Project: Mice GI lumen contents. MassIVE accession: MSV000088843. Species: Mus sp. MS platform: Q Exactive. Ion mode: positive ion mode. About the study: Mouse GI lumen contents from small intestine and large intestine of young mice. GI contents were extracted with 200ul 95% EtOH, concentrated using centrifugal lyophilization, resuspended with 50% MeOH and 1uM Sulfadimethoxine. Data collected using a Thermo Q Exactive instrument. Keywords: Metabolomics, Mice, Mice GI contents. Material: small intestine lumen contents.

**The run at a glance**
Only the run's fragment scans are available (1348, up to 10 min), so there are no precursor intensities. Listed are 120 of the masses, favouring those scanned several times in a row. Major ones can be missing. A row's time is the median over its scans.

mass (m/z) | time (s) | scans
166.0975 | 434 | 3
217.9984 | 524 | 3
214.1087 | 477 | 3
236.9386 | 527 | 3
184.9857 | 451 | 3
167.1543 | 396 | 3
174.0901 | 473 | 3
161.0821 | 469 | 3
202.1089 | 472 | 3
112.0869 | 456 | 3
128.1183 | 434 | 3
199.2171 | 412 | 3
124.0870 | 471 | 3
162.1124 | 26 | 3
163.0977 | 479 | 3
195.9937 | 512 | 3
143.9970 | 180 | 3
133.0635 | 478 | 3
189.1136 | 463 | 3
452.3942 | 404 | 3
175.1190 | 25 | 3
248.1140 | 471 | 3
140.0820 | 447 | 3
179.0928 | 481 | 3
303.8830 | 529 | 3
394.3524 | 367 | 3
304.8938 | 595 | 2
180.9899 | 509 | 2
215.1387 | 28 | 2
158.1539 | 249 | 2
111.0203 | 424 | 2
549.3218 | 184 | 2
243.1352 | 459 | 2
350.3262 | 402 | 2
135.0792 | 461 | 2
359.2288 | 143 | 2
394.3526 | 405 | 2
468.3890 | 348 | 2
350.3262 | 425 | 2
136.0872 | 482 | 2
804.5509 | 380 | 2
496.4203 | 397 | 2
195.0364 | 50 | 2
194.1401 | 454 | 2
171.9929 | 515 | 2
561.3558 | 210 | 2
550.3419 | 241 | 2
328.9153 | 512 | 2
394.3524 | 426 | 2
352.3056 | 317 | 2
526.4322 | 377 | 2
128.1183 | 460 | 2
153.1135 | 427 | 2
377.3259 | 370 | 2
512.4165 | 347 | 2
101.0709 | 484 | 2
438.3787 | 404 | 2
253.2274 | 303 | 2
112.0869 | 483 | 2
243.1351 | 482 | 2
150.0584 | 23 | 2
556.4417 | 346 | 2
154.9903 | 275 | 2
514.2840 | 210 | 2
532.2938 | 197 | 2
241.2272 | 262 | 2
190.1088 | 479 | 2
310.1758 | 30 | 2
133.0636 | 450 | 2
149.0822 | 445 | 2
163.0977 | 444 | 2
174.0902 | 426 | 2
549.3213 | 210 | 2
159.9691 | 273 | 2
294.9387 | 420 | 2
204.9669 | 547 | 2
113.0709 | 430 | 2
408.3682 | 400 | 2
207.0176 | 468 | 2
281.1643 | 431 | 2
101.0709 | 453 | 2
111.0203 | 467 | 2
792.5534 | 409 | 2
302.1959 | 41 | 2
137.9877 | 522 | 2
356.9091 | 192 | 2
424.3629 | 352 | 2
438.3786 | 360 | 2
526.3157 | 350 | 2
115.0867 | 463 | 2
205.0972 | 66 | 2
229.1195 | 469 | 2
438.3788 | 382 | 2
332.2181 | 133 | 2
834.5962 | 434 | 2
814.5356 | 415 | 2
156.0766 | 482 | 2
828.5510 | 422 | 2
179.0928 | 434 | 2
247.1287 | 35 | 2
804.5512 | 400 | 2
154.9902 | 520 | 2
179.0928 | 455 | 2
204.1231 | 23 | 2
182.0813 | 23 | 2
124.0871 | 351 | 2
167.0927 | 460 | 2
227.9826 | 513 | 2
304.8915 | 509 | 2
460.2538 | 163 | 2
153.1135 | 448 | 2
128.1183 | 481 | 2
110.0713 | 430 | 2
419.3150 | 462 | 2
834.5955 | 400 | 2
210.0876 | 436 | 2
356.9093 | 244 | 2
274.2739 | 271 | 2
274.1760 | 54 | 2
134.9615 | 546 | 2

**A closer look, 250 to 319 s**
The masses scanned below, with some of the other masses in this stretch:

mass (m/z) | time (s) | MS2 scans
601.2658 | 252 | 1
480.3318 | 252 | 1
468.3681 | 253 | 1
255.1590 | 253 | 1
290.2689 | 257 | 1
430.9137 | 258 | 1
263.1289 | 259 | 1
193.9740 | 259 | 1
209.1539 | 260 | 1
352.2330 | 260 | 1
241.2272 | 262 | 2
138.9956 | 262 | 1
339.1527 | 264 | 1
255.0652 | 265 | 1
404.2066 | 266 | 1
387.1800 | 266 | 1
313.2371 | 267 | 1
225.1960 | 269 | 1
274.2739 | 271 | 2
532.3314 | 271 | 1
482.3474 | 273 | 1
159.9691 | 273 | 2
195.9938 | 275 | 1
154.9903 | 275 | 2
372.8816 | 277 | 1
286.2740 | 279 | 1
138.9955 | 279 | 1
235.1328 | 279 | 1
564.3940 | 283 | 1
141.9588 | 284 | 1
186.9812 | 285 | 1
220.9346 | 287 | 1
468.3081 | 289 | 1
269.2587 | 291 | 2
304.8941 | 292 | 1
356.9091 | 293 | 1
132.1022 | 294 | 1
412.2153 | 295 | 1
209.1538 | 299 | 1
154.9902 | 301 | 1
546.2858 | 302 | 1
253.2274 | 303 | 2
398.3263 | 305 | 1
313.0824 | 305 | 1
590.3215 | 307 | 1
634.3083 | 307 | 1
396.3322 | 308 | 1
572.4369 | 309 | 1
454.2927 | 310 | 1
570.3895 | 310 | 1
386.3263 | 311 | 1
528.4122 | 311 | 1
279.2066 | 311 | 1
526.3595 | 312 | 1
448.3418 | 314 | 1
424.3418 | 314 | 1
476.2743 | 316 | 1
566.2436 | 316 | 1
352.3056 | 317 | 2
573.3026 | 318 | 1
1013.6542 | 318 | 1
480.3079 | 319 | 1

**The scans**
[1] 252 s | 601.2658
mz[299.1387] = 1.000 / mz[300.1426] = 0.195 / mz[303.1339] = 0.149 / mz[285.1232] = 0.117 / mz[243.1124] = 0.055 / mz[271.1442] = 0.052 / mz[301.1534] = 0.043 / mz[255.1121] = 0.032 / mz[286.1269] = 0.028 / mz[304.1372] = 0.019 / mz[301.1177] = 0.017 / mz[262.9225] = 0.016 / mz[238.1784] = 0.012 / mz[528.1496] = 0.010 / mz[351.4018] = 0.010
Ion formula C33H37N4O7+; adduct and structure open. Likely class: Tetrapyrroles and derivatives.
Peaks: m/z 303.1339 C16H19N2O4+; m/z 299.1387 C17H19N2O3+; m/z 285.1232 C16H17N2O3+; m/z 271.1442 C16H19N2O2+; m/z 243.1124 C14H15N2O2+

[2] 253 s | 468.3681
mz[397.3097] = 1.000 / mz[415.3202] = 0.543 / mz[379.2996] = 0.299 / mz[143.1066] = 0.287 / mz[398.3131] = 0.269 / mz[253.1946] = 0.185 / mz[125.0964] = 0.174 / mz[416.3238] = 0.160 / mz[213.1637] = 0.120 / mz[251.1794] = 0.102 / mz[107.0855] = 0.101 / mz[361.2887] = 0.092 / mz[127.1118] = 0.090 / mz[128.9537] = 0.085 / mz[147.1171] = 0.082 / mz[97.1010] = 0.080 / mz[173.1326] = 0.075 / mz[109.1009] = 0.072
Ion C27H50NO5+, likely [M+NH4]+ of C27H46O5; structure open. Likely class: Steroids and steroid derivatives.
Peaks: m/z 415.3202 C27H43O3+ (2 H2O + NH3 lost); m/z 397.3097 C27H41O2+; m/z 379.2996 C27H39O+; m/z 253.1946 C19H25+; m/z 251.1794 C19H23+; m/z 213.1637 C16H21+; m/z 173.1326 C13H17+; m/z 147.1171 C11H15+; m/z 143.1066 C8H15O2+; m/z 127.1118 C8H15O+; m/z 125.0964 C8H13O+; m/z 109.1009 C8H13+; m/z 107.0855 C8H11+; m/z 97.1010 C7H13+
Ranked candidates for C27H46O5 [M+NH4]+: CC(CCC(=O)C(C)(C)O)C1CCC2C3C(O)CC4CC(O)CCC4(C)C3CC(O)C12C 38%; Anhydroscymnol, CC(CCC1OCC1CO)C1CCC2C3C(O)CC4CC(O)CCC4(C)C3CC(O)C12C 10%; 5-Cholestene-3beta,7alpha,12alpha,25,26-pentol, CC(CCCC(C)(O)CO)C1CCC2C3C(O)C=C4CC(O)CCC4(C)C3CC(O)C12C 4%; 3alpha,7alpha,12alpha,24-tetrahydroxy-5beta-cholestan-26-al, CC(C=O)C(O)CCC(C)C1CCC2C3C(O)CC4CC(O)CCC4(C)C3CC(O)C12C 4%; something else 44%

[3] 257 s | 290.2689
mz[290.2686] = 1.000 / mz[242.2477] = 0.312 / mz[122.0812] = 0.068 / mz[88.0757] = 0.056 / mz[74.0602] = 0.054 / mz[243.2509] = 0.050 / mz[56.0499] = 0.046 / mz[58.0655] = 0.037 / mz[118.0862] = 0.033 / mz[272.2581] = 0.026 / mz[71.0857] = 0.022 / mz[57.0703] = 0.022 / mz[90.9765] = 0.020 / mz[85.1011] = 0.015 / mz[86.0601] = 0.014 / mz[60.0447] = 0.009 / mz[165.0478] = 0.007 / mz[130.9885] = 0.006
Ion formula C16H36NO3+; adduct and structure open. Likely class: Organonitrogen compounds.
Peaks: m/z 290.2686 C16H36NO3+ (precursor); m/z 272.2581 C16H34NO2+ (H2O lost); m/z 242.2477 C15H32NO+ (CH4O2 lost); m/z 122.0812 C4H12NO3+; m/z 118.0862 C5H12NO2+; m/z 88.0757 C4H10NO+; m/z 86.0601 C4H8NO+; m/z 85.1011 C6H13+; m/z 74.0602 C3H8NO+; m/z 71.0857 C5H11+; m/z 58.0655 C3H8N+; m/z 57.0703 C4H9+; m/z 56.0499 C3H6N+

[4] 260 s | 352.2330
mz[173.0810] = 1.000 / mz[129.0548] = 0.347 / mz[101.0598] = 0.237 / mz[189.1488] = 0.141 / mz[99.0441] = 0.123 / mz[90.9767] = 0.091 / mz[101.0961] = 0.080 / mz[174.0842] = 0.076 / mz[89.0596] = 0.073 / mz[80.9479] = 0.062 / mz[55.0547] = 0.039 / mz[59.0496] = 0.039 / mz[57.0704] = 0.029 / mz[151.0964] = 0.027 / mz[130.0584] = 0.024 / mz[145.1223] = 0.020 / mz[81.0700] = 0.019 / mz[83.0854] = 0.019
Ion C16H34NO7+, likely [M+NH4]+ of C16H30O7; structure open.
Peaks: m/z 189.1488 C10H21O3+; m/z 173.0810 C8H13O4+; m/z 129.0548 C6H9O3+; m/z 101.0961 C6H13O+; m/z 101.0598 C5H9O2+; m/z 99.0441 C5H7O2+; m/z 89.0596 C4H9O2+
Ranked candidates for C16H30O7 [M+NH4]+: CCCCOCCOCCOCCOC(=O)CCCC(=O)OC (in silico) 18%; something else 82%

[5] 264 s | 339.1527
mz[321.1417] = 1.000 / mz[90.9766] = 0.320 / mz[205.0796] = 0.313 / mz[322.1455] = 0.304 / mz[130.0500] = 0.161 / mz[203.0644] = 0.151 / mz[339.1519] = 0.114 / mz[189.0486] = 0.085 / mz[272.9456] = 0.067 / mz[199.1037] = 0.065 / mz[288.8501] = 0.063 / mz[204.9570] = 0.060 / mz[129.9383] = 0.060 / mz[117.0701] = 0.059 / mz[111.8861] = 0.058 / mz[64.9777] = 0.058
Precursor loses H2O to 321.1417. Fragments with one fitting formula: 130.0500 C5H8NO3+, 117.0701 C9H9+.

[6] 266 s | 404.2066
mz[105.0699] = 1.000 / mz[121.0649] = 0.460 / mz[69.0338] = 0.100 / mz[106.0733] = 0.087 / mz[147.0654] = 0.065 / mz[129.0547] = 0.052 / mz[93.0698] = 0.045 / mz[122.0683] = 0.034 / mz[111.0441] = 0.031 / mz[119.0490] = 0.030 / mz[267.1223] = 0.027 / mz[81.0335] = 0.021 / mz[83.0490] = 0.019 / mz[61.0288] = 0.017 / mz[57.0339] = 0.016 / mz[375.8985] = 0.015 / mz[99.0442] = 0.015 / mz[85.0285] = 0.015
Ion C22H30NO6+, likely [M+NH4]+ of C22H26O6; structure open.
Peaks: m/z 147.0654 C6H11O4+; m/z 129.0547 C6H9O3+; m/z 121.0649 C8H9O+; m/z 105.0699 C8H9+; m/z 93.0698 C7H9+; m/z 69.0338 C4H5O+
Ranked candidates for C22H26O6 [M+NH4]+: Cc1ccc(C2OC3COC(c4ccc(C)cc4)OC3C(C(O)CO)O2)cc1 47%; Cc1ccc(C2OCC(C(O)C(O)C3COC(c4ccc(C)cc4)O3)O2)cc1 9%; Cc1ccccc1C1OC2COC(c3ccccc3C)OC2C(C(O)CO)O1 4%; Cc1ccc(C2OCC(C3OC(c4ccc(C)cc4)OC3C(O)CO)O2)cc1 3%; something else 37%

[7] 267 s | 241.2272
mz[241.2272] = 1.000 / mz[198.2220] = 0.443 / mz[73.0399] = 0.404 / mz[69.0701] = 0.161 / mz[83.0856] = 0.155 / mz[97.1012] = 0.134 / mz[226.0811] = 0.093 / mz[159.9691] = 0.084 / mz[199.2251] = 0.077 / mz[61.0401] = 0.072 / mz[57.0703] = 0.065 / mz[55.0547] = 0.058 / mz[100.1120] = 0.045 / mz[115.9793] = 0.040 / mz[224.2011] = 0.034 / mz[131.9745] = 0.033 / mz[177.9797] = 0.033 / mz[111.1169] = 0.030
Ion C14H29N2O+, likely [M+H]+ of C14H28N2O; structure open.
Peaks: m/z 241.2272 C14H29N2O+ (precursor); m/z 224.2011 C14H26NO+ (NH3 lost); m/z 198.2220 C13H28N+ (HNCO lost); m/z 111.1169 C8H15+; m/z 100.1120 C6H14N+; m/z 97.1012 C7H13+; m/z 83.0856 C6H11+; m/z 73.0399 C2H5N2O+; m/z 69.0701 C5H9+; m/z 57.0703 C4H9+; m/z 55.0547 C4H7+
Ranked candidates for C14H28N2O [M+H]+: 5,5-dipentyl-1,3-diazinan-2-one, CCCCCC1(CCCCC)CNC(=O)NC1 8%; 4-undecylimidazolidin-2-one, CCCCCCCCCCCC1CNC(=O)N1 8%; something else 84%

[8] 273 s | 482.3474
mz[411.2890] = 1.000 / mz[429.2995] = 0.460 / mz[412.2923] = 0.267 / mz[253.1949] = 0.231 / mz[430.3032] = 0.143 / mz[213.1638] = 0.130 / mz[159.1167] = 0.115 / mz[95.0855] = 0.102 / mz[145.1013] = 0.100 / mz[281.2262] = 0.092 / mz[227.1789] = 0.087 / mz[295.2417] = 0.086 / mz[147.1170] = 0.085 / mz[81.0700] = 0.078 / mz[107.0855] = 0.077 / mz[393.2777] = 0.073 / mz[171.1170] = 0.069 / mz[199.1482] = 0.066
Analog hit: trihydroxycholestanoic acid | CC(CCCC(C)C1CCC2C3C(O)CC4CC(O)CCC4(C)C3CC(O)C12C)C(=O)O | [M+NH4]+ | delta +13.9793 | +O -H2. Ion C27H48NO6+, neutral C27H44O6. Likely change: CH2 oxidized to a carbonyl. Treat the relationship as a lead only.
Peaks: m/z 429.2995 C27H41O4+ (2 H2O + NH3 lost); m/z 411.2890 C27H39O3+; m/z 393.2777 C27H37O2+; m/z 253.1949 C19H25+; m/z 227.1789 C17H23+; m/z 213.1638 C16H21+; m/z 199.1482 C15H19+; m/z 171.1170 C13H15+; m/z 159.1167 C12H15+; m/z 147.1170 C11H15+; m/z 145.1013 C11H13+; m/z 107.0855 C8H11+; m/z 95.0855 C7H11+; m/z 81.0700 C6H9+

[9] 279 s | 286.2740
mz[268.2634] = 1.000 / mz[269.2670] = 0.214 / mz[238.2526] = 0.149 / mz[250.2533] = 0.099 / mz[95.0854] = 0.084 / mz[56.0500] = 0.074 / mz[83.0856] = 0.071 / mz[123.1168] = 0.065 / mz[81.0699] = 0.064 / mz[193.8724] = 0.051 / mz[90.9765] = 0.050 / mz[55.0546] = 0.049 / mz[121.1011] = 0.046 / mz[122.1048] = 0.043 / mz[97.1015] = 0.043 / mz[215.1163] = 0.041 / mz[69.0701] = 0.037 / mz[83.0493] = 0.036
Ion C17H36NO2+, likely [M+H]+ of C17H35NO2; structure open. Likely class: Organooxygen compounds.
Peaks: m/z 268.2634 C17H34NO+ (H2O lost); m/z 250.2533 C17H32N+ (2 H2O lost); m/z 238.2526 C16H32N+ (CH4O2 lost); m/z 123.1168 C9H15+; m/z 121.1011 C9H13+; m/z 97.1015 C7H13+; m/z 95.0854 C7H11+; m/z 83.0856 C6H11+; m/z 81.0699 C6H9+; m/z 56.0500 C3H6N+; m/z 55.0546 C4H7+

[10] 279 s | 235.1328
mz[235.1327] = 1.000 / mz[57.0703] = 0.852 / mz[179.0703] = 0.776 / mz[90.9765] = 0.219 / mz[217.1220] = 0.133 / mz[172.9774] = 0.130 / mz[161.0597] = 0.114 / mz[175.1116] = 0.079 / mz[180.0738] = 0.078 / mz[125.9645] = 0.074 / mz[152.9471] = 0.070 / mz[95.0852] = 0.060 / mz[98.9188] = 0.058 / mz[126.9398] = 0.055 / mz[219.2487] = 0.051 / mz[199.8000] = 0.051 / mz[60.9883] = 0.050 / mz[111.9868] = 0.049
Ion C14H19O3+, likely [M+H]+ of C14H18O3; structure open.
Peaks: m/z 235.1327 C14H19O3+ (precursor); m/z 217.1220 C14H17O2+ (H2O lost); m/z 179.0703 C10H11O3+ (C4H8 lost); m/z 175.1116 C12H15O+ (C2H4O2 lost); m/z 161.0597 C10H9O2+ (C4H10O lost); m/z 95.0852 C7H11+; m/z 57.0703 C4H9+
Ranked candidates for C14H18O3 [M+H]+: 7-tert-butyl-5,8-dihydroxy-3,4-dihydro-2H-naphthalen-1-one, CC(C)(C)c1cc(O)c2c(c1O)C(=O)CCC2 9%; 1-(3-acetyl-5-tert-butyl-2-hydroxyphenyl)ethanone, CC(=O)c1cc(C(C)(C)C)cc(C(C)=O)c1O 4%; CC(C)(C)c1cc(C(=O)O)c(O)c2c1CCC2 4%; something else 83%

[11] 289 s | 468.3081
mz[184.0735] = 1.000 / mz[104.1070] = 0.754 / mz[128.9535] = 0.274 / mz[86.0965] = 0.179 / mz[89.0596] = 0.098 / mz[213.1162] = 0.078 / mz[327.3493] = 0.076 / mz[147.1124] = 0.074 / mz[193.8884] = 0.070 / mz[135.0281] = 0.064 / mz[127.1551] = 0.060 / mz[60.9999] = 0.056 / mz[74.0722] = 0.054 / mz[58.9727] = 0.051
LPC 14:0, C22H46NO7P, [M+H]+; lysophosphatidylcholine by its class-specific fragments.
Peaks: m/z 184.0735 C5H15NO4P+; m/z 104.1070 C5H14NO+; m/z 89.0596 C4H9O2+; m/z 86.0965 C5H12N+

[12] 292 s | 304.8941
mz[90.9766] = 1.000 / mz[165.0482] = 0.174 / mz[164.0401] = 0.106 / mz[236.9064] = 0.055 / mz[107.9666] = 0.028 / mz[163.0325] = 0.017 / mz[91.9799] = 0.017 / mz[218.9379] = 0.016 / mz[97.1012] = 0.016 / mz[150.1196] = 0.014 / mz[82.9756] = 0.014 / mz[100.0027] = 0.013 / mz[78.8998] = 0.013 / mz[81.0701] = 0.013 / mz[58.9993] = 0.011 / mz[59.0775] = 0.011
Reads as inorganic or metal-containing ion.

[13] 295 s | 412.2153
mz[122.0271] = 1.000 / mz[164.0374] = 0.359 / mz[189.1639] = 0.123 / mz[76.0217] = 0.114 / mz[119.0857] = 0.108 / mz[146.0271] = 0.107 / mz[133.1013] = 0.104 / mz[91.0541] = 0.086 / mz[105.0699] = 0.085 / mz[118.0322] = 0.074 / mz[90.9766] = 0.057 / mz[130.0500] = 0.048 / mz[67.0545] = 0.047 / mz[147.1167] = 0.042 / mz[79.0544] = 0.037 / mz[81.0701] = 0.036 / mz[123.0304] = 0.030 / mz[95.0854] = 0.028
Ion C21H34NO5S+, likely [M+H]+ of C21H33NO5S; structure open. Likely class: Carboxylic acids and derivatives.
Peaks: m/z 189.1639 C14H21+; m/z 164.0374 C5H10NO3S+; m/z 147.1167 C11H15+; m/z 146.0271 C5H8NO2S+; m/z 133.1013 C10H13+; m/z 130.0500 C5H8NO3+; m/z 122.0271 C3H8NO2S+; m/z 119.0857 C9H11+; m/z 118.0322 C4H8NOS+; m/z 105.0699 C8H9+; m/z 91.0541 C7H7+; m/z 76.0217 C2H6NS+; m/z 67.0545 C5H7+
Ranked candidates for C21H33NO5S [M+H]+: CCCCCCCC=CC=CC=CC(CC(=O)O)SCC(NC(C)=O)C(=O)O (in silico) 14%; CCCCCC=CC=CC=CC(CCCC(=O)O)SCC(NC(C)=O)C(=O)O (in silico) 3%; something else 83%

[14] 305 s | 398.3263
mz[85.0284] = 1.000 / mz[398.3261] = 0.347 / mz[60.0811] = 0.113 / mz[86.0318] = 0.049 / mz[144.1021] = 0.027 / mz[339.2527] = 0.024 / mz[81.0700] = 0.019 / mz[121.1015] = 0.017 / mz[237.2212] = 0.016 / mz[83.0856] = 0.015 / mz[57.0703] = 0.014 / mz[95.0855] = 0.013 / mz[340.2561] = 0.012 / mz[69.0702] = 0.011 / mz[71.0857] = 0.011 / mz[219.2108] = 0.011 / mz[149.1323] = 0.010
CAR 16:1, C23H43NO4, [M+H]+; acylcarnitine by its class-specific fragments. Double-bond position and branching are not determined.
Peaks: m/z 398.3261 C23H44NO4+ (precursor); m/z 85.0284 C4H5O2+; m/z 60.0811 C3H10N+

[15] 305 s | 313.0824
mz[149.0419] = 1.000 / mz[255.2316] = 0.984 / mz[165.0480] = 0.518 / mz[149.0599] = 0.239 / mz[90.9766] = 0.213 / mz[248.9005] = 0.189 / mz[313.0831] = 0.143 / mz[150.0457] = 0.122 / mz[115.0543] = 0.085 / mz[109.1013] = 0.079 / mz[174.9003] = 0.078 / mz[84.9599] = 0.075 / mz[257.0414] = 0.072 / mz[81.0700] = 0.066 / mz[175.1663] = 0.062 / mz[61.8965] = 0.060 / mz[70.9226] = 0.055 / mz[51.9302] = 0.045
Tentative composition C17H17N2S2+.

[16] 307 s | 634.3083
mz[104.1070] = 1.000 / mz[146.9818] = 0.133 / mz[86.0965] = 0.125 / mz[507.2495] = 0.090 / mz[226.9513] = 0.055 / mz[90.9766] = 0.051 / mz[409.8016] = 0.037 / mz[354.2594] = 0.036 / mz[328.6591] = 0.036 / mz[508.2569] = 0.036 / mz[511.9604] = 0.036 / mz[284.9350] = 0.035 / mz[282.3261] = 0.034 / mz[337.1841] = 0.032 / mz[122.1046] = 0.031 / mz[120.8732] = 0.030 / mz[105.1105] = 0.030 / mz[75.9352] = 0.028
Fragments with one fitting formula: 104.1070 C5H14NO+, 86.0965 C5H12N+.

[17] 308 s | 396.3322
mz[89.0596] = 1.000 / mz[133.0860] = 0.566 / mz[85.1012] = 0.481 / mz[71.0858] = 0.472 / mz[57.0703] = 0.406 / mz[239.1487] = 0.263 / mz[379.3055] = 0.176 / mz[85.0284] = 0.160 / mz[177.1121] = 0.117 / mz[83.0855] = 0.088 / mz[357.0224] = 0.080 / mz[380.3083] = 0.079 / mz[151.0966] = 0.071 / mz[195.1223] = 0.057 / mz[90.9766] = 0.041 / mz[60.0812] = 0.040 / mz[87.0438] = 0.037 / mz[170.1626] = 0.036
Tentatively 2-[2-[2-[2-(2-decoxyethoxy)ethoxy]ethoxy]ethoxy]ethanol, CCCCCCCCCCOCCOCCOCCOCCOCCO or a related isomer (C20H42O6, [M+NH4]+). Likely class: Organooxygen compounds.
Peaks: m/z 379.3055 C20H43O6+ (NH3 lost); m/z 239.1487 C10H23O6+; m/z 195.1223 C8H19O5+; m/z 177.1121 C8H17O4+; m/z 151.0966 C6H15O4+; m/z 133.0860 C6H13O3+; m/z 89.0596 C4H9O2+; m/z 85.1012 C6H13+; m/z 85.0284 C4H5O2+; m/z 83.0855 C6H11+; m/z 71.0858 C5H11+; m/z 57.0703 C4H9+

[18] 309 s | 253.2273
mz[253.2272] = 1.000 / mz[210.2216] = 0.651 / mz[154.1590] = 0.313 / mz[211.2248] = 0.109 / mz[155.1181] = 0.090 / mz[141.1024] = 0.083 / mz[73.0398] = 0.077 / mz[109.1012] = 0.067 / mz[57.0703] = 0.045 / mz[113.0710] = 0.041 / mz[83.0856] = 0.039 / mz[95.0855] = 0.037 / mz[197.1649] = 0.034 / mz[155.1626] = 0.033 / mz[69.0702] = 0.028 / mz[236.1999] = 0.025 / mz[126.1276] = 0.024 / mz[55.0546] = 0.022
Tentative composition C15H29N2O+.
Peaks: m/z 253.2272 C15H29N2O+ (precursor); m/z 210.2216 C14H28N+ (HNCO lost); m/z 197.1649 C11H21N2O+ (C4H8 lost); m/z 155.1181 C8H15N2O+ (C7H14 lost); m/z 154.1590 C10H20N+ (C5H9NO lost); m/z 141.1024 C7H13N2O+; m/z 113.0710 C5H9N2O+; m/z 109.1012 C8H13+; m/z 95.0855 C7H11+; m/z 83.0856 C6H11+; m/z 73.0398 C2H5N2O+; m/z 69.0702 C5H9+; m/z 57.0703 C4H9+

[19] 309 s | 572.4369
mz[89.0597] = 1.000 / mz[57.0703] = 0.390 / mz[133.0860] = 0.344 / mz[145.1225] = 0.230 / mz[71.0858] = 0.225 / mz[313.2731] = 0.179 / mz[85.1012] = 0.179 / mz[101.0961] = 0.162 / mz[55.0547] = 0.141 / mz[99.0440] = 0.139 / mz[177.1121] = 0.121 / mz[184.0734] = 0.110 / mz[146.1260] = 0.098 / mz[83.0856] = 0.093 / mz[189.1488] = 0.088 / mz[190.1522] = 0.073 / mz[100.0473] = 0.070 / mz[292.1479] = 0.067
Ion C28H62NO10+, likely [M+NH4]+ of C28H58O10; structure open. This scan alone may not settle the call.
Peaks: m/z 313.2731 C19H37O3+; m/z 189.1488 C10H21O3+; m/z 177.1121 C8H17O4+; m/z 145.1225 C8H17O2+; m/z 133.0860 C6H13O3+; m/z 101.0961 C6H13O+; m/z 99.0440 C5H7O2+; m/z 89.0597 C4H9O2+; m/z 85.1012 C6H13+; m/z 83.0856 C6H11+; m/z 71.0858 C5H11+; m/z 57.0703 C4H9+; m/z 55.0547 C4H7+
Ranked candidates for C28H58O10 [M+NH4]+: CCCCCCCCCCOCCOCCOCCOCCOCCOCCOCCOCCOCCO 9%; CCCCCCC(CCC)OCCOCCOCCOCCOCCOCCOCCOCCOCCO 4%; CCCCCCCCC(C)OCCOCCOCCOCCOCCOCCOCCOCCOCCO (in silico) 3%; something else 84%

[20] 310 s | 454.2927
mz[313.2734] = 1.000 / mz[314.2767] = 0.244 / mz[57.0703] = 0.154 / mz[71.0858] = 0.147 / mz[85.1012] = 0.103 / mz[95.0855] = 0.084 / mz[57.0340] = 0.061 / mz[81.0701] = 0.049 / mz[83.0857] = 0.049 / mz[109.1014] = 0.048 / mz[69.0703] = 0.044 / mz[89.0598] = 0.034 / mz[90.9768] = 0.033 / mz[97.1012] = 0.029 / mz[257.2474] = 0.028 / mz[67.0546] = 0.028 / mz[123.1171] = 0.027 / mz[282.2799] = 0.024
[M+H]+ of LPE 16:0, C21H44NO7P (rule-based lipid annotation).
Peaks: m/z 313.2734 C19H37O3+; m/z 109.1014 C8H13+; m/z 95.0855 C7H11+; m/z 85.1012 C6H13+; m/z 83.0857 C6H11+; m/z 81.0701 C6H9+; m/z 71.0858 C5H11+; m/z 69.0703 C5H9+; m/z 57.0703 C4H9+; m/z 57.0340 C3H5O+

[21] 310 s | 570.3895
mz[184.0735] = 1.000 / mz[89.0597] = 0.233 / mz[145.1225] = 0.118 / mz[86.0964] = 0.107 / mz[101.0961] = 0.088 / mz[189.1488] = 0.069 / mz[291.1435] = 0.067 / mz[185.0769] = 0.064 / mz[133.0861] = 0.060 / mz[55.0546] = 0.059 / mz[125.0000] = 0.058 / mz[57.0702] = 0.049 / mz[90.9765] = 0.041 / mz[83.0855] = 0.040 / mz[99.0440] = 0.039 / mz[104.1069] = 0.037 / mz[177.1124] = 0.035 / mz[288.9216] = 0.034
Fragments with one fitting formula: 145.1225 C8H17O2+, 133.0861 C6H13O3+, 101.0961 C6H13O+, 89.0597 C4H9O2+, 86.0964 C5H12N+, 55.0546 C4H7+.

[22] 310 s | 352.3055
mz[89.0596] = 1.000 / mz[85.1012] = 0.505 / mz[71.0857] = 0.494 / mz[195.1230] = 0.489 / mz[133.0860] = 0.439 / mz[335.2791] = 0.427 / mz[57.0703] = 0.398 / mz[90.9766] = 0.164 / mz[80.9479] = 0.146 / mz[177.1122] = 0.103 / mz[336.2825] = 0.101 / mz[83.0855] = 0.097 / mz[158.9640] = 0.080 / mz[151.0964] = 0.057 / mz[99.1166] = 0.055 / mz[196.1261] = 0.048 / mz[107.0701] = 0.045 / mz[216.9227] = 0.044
Tentatively 2-[2-[2-(2-decoxyethoxy)ethoxy]ethoxy]ethanol, CCCCCCCCCCOCCOCCOCCOCCO or a related isomer (C18H38O5, [M+NH4]+). Likely class: Organooxygen compounds.
Peaks: m/z 335.2791 C18H39O5+ (NH3 lost); m/z 195.1230 C8H19O5+; m/z 151.0964 C6H15O4+; m/z 107.0701 C4H11O3+; m/z 99.1166 C7H15+; m/z 85.1012 C6H13+; m/z 83.0855 C6H11+; m/z 71.0857 C5H11+; m/z 57.0703 C4H9+

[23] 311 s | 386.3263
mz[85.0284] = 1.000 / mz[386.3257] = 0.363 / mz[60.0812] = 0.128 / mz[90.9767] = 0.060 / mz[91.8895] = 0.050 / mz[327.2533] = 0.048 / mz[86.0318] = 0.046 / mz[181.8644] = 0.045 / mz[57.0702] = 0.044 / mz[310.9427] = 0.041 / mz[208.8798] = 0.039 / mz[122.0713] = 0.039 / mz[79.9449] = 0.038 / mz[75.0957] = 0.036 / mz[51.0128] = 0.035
acylcarnitine; CAR 15:0; C22H43NO4; [M+H]+. The spectrum gives chain length, not branching or attachment site.
Peaks: m/z 386.3257 C22H44NO4+ (precursor); m/z 327.2533 C19H35O4+ (C3H9N lost); m/z 85.0284 C4H5O2+; m/z 60.0812 C3H10N+; m/z 57.0702 C4H9+

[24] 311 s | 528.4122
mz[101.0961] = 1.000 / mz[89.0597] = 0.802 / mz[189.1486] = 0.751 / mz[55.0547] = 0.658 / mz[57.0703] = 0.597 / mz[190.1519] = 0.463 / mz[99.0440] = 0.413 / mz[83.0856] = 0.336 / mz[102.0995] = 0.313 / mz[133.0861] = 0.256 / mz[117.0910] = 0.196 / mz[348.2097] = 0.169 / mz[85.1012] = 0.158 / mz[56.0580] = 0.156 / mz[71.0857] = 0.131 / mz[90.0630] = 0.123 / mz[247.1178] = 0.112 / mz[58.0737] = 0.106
Tentative composition C26H58NO9+. This scan alone may not settle the call.
Peaks: m/z 247.1178 C11H19O6+; m/z 189.1486 C10H21O3+; m/z 133.0861 C6H13O3+; m/z 117.0910 C6H13O2+; m/z 101.0961 C6H13O+; m/z 99.0440 C5H7O2+; m/z 89.0597 C4H9O2+; m/z 85.1012 C6H13+; m/z 83.0856 C6H11+; m/z 71.0857 C5H11+; m/z 57.0703 C4H9+; m/z 55.0547 C4H7+
Ranked candidates for C26H54O9 [M+NH4]+: CCCCCCCCCCOCCOCCOCCOCCOCCOCCOCCOCCO 31%; something else 69%

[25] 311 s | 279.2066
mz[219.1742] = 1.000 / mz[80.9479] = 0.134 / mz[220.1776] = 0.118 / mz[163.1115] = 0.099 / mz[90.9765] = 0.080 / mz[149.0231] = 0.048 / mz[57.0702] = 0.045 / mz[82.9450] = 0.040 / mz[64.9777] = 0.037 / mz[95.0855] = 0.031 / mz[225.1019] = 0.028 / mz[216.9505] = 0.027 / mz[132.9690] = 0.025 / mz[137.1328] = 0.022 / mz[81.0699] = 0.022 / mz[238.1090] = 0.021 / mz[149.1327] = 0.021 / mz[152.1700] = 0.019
Ion C16H27N2O2+, likely [M+H]+ of C16H26N2O2; structure open. Likely class: Benzene and substituted derivatives.
Peaks: m/z 219.1742 C15H23O+ (CH4N2O lost); m/z 163.1115 C11H15O+; m/z 57.0702 C4H9+

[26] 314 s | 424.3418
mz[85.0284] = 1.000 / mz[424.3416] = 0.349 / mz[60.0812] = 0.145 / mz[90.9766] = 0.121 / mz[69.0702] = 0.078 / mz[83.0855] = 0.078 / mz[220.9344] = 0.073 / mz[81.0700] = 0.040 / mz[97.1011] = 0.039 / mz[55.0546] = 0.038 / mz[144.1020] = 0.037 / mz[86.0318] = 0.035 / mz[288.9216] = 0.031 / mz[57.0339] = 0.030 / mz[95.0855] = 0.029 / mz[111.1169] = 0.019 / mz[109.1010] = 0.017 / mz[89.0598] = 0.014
Ion formula C25H46NO4+; adduct and structure open. Likely class: Fatty Acyls.
Peaks: m/z 424.3416 C25H46NO4+ (precursor); m/z 85.0284 C4H5O2+; m/z 83.0855 C6H11+; m/z 81.0700 C6H9+; m/z 69.0702 C5H9+; m/z 60.0812 C3H10N+

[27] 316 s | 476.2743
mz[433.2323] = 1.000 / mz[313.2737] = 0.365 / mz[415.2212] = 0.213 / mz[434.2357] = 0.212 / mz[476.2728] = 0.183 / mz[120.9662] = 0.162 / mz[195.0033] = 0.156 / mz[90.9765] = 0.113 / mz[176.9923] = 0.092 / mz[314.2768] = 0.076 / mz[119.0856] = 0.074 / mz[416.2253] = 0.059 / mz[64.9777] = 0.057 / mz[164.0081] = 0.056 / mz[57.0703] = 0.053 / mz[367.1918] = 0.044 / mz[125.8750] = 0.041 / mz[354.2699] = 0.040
Tentatively the lipid LPE 16:0 (C21H44NO7P, [M+Na]+).
Peaks: m/z 476.2728 C21H44NNaO7P+ (precursor); m/z 433.2323 C19H39NaO7P+ (C2H5N lost); m/z 415.2212 C19H37NaO6P+ (C2H7NO lost); m/z 313.2737 C19H37O3+; m/z 195.0033 C3H9NaO6P+; m/z 176.9923 C3H7NaO5P+; m/z 164.0081 C2H8NNaO4P+; m/z 119.0856 C9H11+; m/z 57.0703 C4H9+

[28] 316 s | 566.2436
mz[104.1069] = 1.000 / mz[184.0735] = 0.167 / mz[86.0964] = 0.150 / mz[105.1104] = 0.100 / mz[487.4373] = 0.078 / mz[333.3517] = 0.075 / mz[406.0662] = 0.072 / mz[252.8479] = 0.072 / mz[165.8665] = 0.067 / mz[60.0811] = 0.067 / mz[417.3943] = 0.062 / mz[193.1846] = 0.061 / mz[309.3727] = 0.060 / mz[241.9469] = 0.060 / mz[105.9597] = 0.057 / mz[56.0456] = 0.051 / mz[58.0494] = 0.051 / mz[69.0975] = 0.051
Fragments with one fitting formula: 104.1069 C5H14NO+, 86.0964 C5H12N+, 60.0811 C3H10N+.

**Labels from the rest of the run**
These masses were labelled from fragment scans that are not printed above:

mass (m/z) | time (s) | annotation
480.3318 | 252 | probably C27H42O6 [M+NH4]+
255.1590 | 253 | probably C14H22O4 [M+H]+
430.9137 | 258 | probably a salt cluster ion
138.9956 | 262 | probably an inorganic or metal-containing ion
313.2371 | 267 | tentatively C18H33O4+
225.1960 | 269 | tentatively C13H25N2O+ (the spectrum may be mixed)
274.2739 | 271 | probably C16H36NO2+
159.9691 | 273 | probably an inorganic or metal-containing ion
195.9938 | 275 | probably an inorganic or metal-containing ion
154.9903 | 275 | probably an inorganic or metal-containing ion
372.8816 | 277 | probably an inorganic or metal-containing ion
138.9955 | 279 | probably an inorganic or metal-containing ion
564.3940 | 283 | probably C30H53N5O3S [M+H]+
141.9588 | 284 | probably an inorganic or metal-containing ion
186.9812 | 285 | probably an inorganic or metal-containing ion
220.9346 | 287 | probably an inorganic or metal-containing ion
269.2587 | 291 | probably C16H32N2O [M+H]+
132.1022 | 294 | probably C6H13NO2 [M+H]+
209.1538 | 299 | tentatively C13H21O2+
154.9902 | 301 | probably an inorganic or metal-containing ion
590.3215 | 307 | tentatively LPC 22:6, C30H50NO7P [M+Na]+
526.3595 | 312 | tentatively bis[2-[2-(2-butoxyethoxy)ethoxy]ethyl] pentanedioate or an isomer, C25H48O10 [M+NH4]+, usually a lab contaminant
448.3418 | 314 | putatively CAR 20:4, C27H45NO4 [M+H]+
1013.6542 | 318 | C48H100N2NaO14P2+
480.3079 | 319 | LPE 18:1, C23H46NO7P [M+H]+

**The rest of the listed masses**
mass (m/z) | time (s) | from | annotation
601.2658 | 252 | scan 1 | C33H37N4O7+
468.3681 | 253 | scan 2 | probably C27H46O5 [M+NH4]+
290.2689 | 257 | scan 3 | C16H36NO3+
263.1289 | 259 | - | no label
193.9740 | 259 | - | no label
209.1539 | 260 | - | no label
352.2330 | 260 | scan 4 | probably C16H30O7 [M+NH4]+
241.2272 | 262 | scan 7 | probably C14H28N2O [M+H]+
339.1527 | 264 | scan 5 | no label
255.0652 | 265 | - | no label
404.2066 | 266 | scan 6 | probably C22H26O6 [M+NH4]+
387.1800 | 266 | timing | probably [M+H]+ of the molecule that gives 404.2066 (C22H26O6)
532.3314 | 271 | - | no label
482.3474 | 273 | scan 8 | probably C27H44O6 [M+NH4]+
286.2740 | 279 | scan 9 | probably C17H35NO2 [M+H]+
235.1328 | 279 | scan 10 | probably C14H18O3 [M+H]+
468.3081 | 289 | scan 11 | LPC 14:0, C22H46NO7P [M+H]+
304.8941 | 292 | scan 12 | probably an inorganic or metal-containing ion
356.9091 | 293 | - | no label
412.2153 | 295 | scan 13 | probably C21H33NO5S [M+H]+
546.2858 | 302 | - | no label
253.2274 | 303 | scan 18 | tentatively C15H29N2O+
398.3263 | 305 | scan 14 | CAR 16:1, C23H43NO4 [M+H]+
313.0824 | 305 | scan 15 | tentatively C17H17N2S2+
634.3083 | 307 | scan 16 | no label
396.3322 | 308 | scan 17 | tentatively 2-[2-[2-[2-(2-decoxyethoxy)ethoxy]ethoxy]ethoxy]ethanol or an isomer, C20H42O6 [M+NH4]+, usually a lab contaminant
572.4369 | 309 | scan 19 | probably C28H58O10 [M+NH4]+
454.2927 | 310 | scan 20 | LPE 16:0, C21H44NO7P [M+H]+
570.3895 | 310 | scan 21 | no label
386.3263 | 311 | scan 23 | CAR 15:0, C22H43NO4 [M+H]+
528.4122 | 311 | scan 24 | tentatively C26H58NO9+
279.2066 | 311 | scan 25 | probably C16H26N2O2 [M+H]+
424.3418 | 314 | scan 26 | C25H46NO4+
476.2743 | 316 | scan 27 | tentatively LPE 16:0, C21H44NO7P [M+Na]+
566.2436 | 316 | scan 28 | no label
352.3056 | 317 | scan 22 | tentatively 2-[2-[2-(2-decoxyethoxy)ethoxy]ethoxy]ethanol or an isomer, C18H38O5 [M+NH4]+, usually a lab contaminant
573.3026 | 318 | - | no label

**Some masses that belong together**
- At 266 s, 2 masses probably come from one molecule, C22H26O6: 404.2066 [M+NH4]+ and 387.1800 [M+H]+.